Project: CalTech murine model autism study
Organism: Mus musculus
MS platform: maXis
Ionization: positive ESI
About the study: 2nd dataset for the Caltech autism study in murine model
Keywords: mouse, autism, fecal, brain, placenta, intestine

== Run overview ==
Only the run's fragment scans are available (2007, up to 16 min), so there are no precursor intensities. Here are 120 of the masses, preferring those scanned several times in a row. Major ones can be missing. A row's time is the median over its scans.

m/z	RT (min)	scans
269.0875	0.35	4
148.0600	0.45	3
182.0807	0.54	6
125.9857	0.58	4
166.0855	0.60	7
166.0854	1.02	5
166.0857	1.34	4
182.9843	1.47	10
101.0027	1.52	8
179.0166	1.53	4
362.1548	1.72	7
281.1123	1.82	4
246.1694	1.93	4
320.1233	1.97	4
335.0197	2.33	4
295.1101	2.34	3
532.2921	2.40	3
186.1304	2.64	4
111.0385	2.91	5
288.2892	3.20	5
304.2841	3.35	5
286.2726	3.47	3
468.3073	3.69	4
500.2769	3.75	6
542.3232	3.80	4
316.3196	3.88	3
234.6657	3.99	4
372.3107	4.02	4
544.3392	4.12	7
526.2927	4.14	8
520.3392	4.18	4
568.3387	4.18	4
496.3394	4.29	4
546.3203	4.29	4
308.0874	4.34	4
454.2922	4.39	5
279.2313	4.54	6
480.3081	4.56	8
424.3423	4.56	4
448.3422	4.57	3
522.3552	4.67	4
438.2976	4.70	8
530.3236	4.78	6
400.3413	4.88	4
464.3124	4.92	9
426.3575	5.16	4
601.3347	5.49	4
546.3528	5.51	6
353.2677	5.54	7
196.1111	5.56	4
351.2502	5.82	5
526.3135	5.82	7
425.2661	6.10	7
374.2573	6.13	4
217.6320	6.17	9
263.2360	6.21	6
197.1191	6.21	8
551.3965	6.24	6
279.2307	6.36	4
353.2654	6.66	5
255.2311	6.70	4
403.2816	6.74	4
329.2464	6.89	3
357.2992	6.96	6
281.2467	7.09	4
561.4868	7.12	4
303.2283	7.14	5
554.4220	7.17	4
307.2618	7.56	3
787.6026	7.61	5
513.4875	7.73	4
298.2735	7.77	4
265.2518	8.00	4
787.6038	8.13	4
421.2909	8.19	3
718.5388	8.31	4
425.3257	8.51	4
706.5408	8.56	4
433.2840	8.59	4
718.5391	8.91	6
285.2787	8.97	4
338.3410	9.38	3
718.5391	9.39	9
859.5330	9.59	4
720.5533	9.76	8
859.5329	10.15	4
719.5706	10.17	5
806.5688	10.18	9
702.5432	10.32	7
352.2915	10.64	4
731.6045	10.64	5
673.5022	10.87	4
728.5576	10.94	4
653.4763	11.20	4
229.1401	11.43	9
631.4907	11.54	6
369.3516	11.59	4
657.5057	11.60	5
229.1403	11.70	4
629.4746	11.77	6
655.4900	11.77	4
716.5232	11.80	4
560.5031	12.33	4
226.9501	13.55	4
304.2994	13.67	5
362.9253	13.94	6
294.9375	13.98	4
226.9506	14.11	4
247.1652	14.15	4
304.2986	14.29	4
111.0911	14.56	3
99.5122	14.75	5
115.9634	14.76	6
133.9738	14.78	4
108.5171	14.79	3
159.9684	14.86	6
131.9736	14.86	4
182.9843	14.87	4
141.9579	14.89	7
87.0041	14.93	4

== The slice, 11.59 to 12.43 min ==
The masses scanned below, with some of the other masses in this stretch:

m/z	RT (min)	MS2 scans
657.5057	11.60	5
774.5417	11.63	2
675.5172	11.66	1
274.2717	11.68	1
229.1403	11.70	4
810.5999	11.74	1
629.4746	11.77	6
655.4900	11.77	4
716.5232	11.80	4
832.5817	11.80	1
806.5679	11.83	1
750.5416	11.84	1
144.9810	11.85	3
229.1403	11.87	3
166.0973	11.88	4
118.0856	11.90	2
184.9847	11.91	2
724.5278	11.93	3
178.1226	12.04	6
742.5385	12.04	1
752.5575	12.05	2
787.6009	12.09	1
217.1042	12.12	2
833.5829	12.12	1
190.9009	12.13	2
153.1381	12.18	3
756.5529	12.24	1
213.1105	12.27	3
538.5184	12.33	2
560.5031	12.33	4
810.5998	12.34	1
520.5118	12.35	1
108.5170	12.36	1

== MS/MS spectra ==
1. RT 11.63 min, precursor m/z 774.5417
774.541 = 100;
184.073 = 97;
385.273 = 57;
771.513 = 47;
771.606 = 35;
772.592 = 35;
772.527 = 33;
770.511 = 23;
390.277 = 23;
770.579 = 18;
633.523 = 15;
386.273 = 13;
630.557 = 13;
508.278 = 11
Ion formula probably C45H77NO7P+.
Fragment ions: 774.541 = C45H77NO7P+ (precursor); 633.523 = C43H69O3+ (C2H8NO4P lost); 630.557 = C44H72NO+ (CH5O6P lost); 508.278 = C27H43NO6P+; 184.073 = C5H15NO4P+

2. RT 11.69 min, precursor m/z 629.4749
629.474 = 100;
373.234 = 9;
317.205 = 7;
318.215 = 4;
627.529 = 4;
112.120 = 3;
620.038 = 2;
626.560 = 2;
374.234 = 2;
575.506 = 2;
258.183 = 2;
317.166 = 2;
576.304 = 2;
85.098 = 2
Ion formula probably C37H66NaO6+.

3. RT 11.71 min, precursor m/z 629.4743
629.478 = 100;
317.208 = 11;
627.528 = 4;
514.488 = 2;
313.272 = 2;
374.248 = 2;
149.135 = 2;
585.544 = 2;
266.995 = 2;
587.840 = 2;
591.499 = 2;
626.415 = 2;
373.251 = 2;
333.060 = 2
Ion formula probably C37H66NaO6+.

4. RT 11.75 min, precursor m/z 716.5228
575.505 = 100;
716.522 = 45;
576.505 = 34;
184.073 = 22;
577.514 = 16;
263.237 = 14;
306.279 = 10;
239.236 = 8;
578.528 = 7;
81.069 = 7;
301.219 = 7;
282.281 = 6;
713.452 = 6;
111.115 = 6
Composition C39H75NO8P+; not identified further. Likely class: Glycerophospholipids. This scan alone may not settle the call.
Fragment ions: 716.522 = C39H75NO8P+ (precursor); 575.505 = C37H67O4+ (C2H8NO4P lost); 306.279 = C20H36NO+; 263.237 = C18H31O+; 239.236 = C16H31O+; 184.073 = C5H15NO4P+; 81.069 = C6H9+

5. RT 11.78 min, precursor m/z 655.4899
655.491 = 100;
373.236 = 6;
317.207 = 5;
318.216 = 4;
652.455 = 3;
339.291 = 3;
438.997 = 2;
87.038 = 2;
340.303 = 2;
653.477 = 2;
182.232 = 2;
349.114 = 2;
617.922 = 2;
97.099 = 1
Ion formula probably C39H68NaO6+. The call may need more than this one scan.

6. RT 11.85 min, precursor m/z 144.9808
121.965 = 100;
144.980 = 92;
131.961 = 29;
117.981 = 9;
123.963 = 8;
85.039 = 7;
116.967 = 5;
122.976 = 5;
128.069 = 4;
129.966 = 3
Reads as inorganic or metal-containing ion.

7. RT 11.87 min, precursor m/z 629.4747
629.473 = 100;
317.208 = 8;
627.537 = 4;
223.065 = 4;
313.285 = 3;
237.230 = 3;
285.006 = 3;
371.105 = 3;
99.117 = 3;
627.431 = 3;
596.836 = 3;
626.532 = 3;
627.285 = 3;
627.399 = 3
Small ions: 99.117 C7H15+.

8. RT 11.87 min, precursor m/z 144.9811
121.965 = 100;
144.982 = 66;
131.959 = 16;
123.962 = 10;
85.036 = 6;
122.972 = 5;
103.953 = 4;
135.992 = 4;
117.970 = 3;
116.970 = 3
Reads as inorganic or metal-containing ion.

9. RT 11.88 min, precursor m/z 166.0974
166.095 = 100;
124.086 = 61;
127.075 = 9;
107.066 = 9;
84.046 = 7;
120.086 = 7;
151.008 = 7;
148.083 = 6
Neutral losses: C2H2O to 124.086. Ranked ion formulas (unconfirmed): C8H12N3O+, score 0.56. If right, neutral C8H11N3O, [M+H]+.

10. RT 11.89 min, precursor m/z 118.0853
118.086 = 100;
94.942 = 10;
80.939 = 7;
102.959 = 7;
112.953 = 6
Ion formula probably C5H12NO2+.

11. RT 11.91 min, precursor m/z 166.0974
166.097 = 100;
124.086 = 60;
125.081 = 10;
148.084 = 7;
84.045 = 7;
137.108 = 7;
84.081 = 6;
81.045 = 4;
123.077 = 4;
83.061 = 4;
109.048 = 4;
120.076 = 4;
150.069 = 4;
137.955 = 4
Ion C8H12N3O+, likely [M+H]+ of C8H11N3O; structure open. This scan alone may not settle the call.
Chance of each structure for C8H11N3O [M+H]+: 8% N-(2,5-dimethylpyrimidin-4-yl)acetamide, CC(=O)Nc1nc(C)ncc1C (in silico); 4% CC(=O)Nc1cnc(C)nc1C (in silico); 3% CC(=O)Nc1nc(C)cnc1C (in silico); 85% none of these
Fragment ions: 166.097 = C8H12N3O+ (precursor); 124.086 = C6H10N3+ (C2H2O lost); 84.081 = C5H10N+ (C3H2N2O lost); 84.045 = C4H6NO+ (C4H6N2 lost); 83.061 = C4H7N2+ (C4H5NO lost); 81.045 = C4H5N2+ (C4H7NO lost)

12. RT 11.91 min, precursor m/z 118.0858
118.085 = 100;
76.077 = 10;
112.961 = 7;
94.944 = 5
Ion formula probably C5H12NO2+. This scan alone may not settle the call.

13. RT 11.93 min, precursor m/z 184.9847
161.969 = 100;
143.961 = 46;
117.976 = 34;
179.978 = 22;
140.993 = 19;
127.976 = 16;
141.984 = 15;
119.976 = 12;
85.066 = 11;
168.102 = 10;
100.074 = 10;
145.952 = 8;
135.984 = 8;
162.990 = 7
Reads as inorganic or metal-containing ion.

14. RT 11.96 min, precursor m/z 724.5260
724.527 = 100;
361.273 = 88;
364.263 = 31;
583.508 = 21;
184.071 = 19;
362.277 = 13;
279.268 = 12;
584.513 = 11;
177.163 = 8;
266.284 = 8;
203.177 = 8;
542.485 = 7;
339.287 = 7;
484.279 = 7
Composition C41H75NO7P+; not identified further.
Fragment ions: 724.527 = C41H75NO7P+ (precursor); 584.513 = C35H71NO3P+ (C6H4O4 lost); 583.508 = C39H67O3+ (C2H8NO4P lost); 484.279 = C25H43NO6P+; 361.273 = C23H37O3+; 339.287 = C21H39O3+; 279.268 = C19H35O+; 266.284 = C18H36N+; 177.163 = C13H21+

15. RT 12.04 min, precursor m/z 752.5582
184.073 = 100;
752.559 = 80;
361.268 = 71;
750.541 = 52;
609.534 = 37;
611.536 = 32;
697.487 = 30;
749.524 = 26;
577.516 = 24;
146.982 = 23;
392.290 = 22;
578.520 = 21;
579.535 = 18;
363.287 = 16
Ion formula probably C43H79NO7P+.
Fragment ions: 752.559 = C43H79NO7P+ (precursor); 611.536 = C41H71O3+ (C2H8NO4P lost); 609.534 = C38H74O3P+ (C5H5NO4 lost); 579.535 = C37H71O4+ (C6H8NO3P lost); 577.516 = C37H69O4+ (C6H10NO3P lost); 392.290 = C20H43NO4P+; 363.287 = C23H39O3+; 184.073 = C5H15NO4P+

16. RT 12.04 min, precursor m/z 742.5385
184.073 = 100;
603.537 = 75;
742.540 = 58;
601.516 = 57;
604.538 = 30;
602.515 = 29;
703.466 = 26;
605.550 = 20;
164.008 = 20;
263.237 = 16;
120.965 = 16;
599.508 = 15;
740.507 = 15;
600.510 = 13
Composition C41H77NO8P+; not identified further. Likely class: Glycerophospholipids.
Fragment ions: 742.540 = C41H77NO8P+ (precursor); 605.550 = C39H73O4+ (C2H4NO4P lost); 603.537 = C39H71O4+ (C2H6NO4P lost); 602.515 = C38H68NO4+ (C3H9O4P lost); 601.516 = C39H69O4+ (C2H8NO4P lost); 600.510 = C35H71NO4P+ (C6H6O4 lost); 263.237 = C18H31O+; 184.073 = C5H15NO4P+

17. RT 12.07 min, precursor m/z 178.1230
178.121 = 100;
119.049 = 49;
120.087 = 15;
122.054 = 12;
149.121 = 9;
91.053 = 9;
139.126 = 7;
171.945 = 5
Ion formula probably C11H16NO+.
Fragment ions: 178.121 = C11H16NO+ (precursor); 119.049 = C8H7O+ (C3H9N lost); 91.053 = C7H7+ (C4H9NO lost)

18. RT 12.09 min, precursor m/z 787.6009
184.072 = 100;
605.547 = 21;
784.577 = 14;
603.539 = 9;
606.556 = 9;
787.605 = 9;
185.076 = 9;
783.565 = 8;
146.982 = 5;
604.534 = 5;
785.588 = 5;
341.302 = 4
Composition C44H85NO8P+; not identified further. What was isolated is the M+1 isotope of that ion.

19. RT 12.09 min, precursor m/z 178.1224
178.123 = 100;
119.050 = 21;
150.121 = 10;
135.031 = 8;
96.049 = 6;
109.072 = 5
Composition C11H16NO+; not identified further. This scan alone may not settle the call.

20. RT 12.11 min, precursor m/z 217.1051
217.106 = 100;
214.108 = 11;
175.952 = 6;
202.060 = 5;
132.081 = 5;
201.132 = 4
Reads as inorganic or metal-containing ion. This scan alone may not settle the call.

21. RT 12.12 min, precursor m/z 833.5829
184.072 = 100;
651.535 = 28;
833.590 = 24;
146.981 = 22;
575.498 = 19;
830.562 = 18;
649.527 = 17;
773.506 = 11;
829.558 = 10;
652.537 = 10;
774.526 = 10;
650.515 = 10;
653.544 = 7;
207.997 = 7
Tentatively the lipid PC 40:7 (C48H82NO8P, [M+H]+). What was isolated is the M+1 isotope of that ion.

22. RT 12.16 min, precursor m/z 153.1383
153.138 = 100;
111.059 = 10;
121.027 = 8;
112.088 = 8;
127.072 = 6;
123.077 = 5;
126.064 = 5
Ion formula probably C9H17N2+. This scan alone may not settle the call.

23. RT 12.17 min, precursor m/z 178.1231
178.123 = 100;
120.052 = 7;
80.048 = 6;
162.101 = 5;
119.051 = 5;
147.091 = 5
Ion formula probably C11H16NO+. This scan alone may not settle the call.

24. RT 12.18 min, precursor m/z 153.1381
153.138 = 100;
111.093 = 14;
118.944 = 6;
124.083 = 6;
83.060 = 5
Ion formula probably C9H17N2+.

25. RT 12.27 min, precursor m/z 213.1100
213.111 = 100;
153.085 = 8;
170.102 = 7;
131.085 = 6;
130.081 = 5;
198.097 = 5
Ion formula probably C10H14N4Na+. This scan alone may not settle the call.

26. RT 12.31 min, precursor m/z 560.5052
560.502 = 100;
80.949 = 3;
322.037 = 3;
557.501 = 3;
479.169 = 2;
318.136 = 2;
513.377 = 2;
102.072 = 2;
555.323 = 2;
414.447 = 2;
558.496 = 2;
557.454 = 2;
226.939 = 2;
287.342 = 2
Composition C34H67NNaO3+; not identified further. This ion alone may not settle the call.

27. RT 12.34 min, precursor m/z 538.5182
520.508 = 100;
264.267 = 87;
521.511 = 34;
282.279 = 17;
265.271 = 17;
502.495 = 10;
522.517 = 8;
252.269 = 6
Cer 18:1;O2/16:0, C34H67NO3, [M+H]+; ceramide by its class-specific fragments. Double-bond positions are not determined.
Fragment ions: 520.508 = C34H66NO2+ (H2O lost); 502.495 = C34H64NO+ (2 H2O lost); 282.279 = C18H36NO+; 264.267 = C18H34N+; 252.269 = C17H34N+

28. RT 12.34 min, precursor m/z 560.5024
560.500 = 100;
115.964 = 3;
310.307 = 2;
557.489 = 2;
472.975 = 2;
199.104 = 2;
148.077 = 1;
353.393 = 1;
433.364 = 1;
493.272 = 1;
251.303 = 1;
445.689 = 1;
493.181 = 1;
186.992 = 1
Elutes with scan 27, and the two masses fit one molecule, C34H67NO3, as [M+H]+ there and [M+Na]+ here. So this ion is probably C34H67NNaO3+.

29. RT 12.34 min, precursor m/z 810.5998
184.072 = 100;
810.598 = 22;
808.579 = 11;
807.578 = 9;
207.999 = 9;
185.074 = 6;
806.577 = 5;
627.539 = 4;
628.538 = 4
Ion C46H85NO8P+, likely [M+H]+ of C46H84NO8P; structure open. Likely class: Glycerophospholipids.
Fragment ions: 810.598 = C46H85NO8P+ (precursor); 207.999 = C5H7NO6P+; 184.072 = C5H15NO4P+

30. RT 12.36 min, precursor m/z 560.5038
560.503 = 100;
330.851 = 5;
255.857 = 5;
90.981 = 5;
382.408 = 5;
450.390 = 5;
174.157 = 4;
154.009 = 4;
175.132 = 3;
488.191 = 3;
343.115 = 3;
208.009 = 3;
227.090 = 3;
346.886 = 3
Appears at about the same time as scan 27, and the two masses fit one molecule, C34H67NO3, as [M+H]+ there and [M+Na]+ here. So this ion is probably C34H67NNaO3+.

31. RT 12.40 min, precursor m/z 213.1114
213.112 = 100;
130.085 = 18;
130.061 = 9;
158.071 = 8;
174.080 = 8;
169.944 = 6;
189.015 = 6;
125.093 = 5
Ion formula probably C10H14N4Na+. This scan alone may not settle the call.

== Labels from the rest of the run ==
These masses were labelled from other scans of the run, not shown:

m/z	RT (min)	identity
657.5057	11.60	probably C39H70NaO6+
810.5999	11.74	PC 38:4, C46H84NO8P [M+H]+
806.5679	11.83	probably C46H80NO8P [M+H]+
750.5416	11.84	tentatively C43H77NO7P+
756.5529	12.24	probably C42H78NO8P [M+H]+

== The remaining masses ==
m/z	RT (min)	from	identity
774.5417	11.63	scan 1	tentatively C45H77NO7P+
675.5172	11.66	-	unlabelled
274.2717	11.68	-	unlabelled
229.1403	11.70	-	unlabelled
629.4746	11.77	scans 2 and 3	tentatively C37H66NaO6+
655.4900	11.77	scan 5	tentatively C39H68NaO6+
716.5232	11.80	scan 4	probably C39H75NO8P+
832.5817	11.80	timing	probably [M+Na]+ of the molecule that gives 810.5999 (PC 38:4)
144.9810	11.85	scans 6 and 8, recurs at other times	probably an inorganic or metal-containing ion (perhaps background, or a peak's tail)
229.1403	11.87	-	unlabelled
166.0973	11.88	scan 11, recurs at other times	probably C8H11N3O [M+H]+ (perhaps background, or a peak's tail)
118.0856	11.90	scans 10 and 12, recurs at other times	tentatively C5H12NO2+ (perhaps background, or a peak's tail)
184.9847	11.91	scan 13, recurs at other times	probably an inorganic or metal-containing ion (perhaps background, or a peak's tail)
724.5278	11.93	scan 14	C41H75NO7P+
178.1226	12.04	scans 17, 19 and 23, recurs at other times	tentatively C11H16NO+ (perhaps background, or a peak's tail)
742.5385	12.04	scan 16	C41H77NO8P+
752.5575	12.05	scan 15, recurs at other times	tentatively C43H79NO7P+ (perhaps background, or a peak's tail)
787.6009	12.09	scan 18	perhaps an isotope peak of C44H85NO8P+
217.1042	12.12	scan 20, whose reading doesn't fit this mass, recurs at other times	unlabelled (perhaps background, or a peak's tail)
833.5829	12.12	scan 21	perhaps an isotope peak of C48H83NO8P+
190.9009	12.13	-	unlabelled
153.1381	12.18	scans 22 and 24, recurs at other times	tentatively C9H17N2+ (perhaps background, or a peak's tail)
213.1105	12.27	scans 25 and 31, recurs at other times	tentatively C10H14N4Na+ (perhaps background, or a peak's tail)
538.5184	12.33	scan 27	Cer 18:1;O2/16:0, C34H67NO3 [M+H]+
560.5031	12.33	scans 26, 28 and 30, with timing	probably [M+Na]+ of the molecule that gives 538.5184 (Cer 18:1;O2/16:0)
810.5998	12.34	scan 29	probably C46H84NO8P [M+H]+
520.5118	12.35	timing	probably [M+H-H2O]+ of the molecule that gives 538.5184 (Cer 18:1;O2/16:0)
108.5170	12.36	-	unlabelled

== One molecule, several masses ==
- At 11.74 min, 2 masses probably come from one molecule, PC 38:4 (C46H84NO8P): 810.5999 [M+H]+ and 832.5817 [M+Na]+.
- At 12.33 min, 3 masses probably come from one molecule, Cer 18:1;O2/16:0 (C34H67NO3): 538.5184 [M+H]+, 560.5031 [M+Na]+ and 520.5118 [M+H-H2O]+.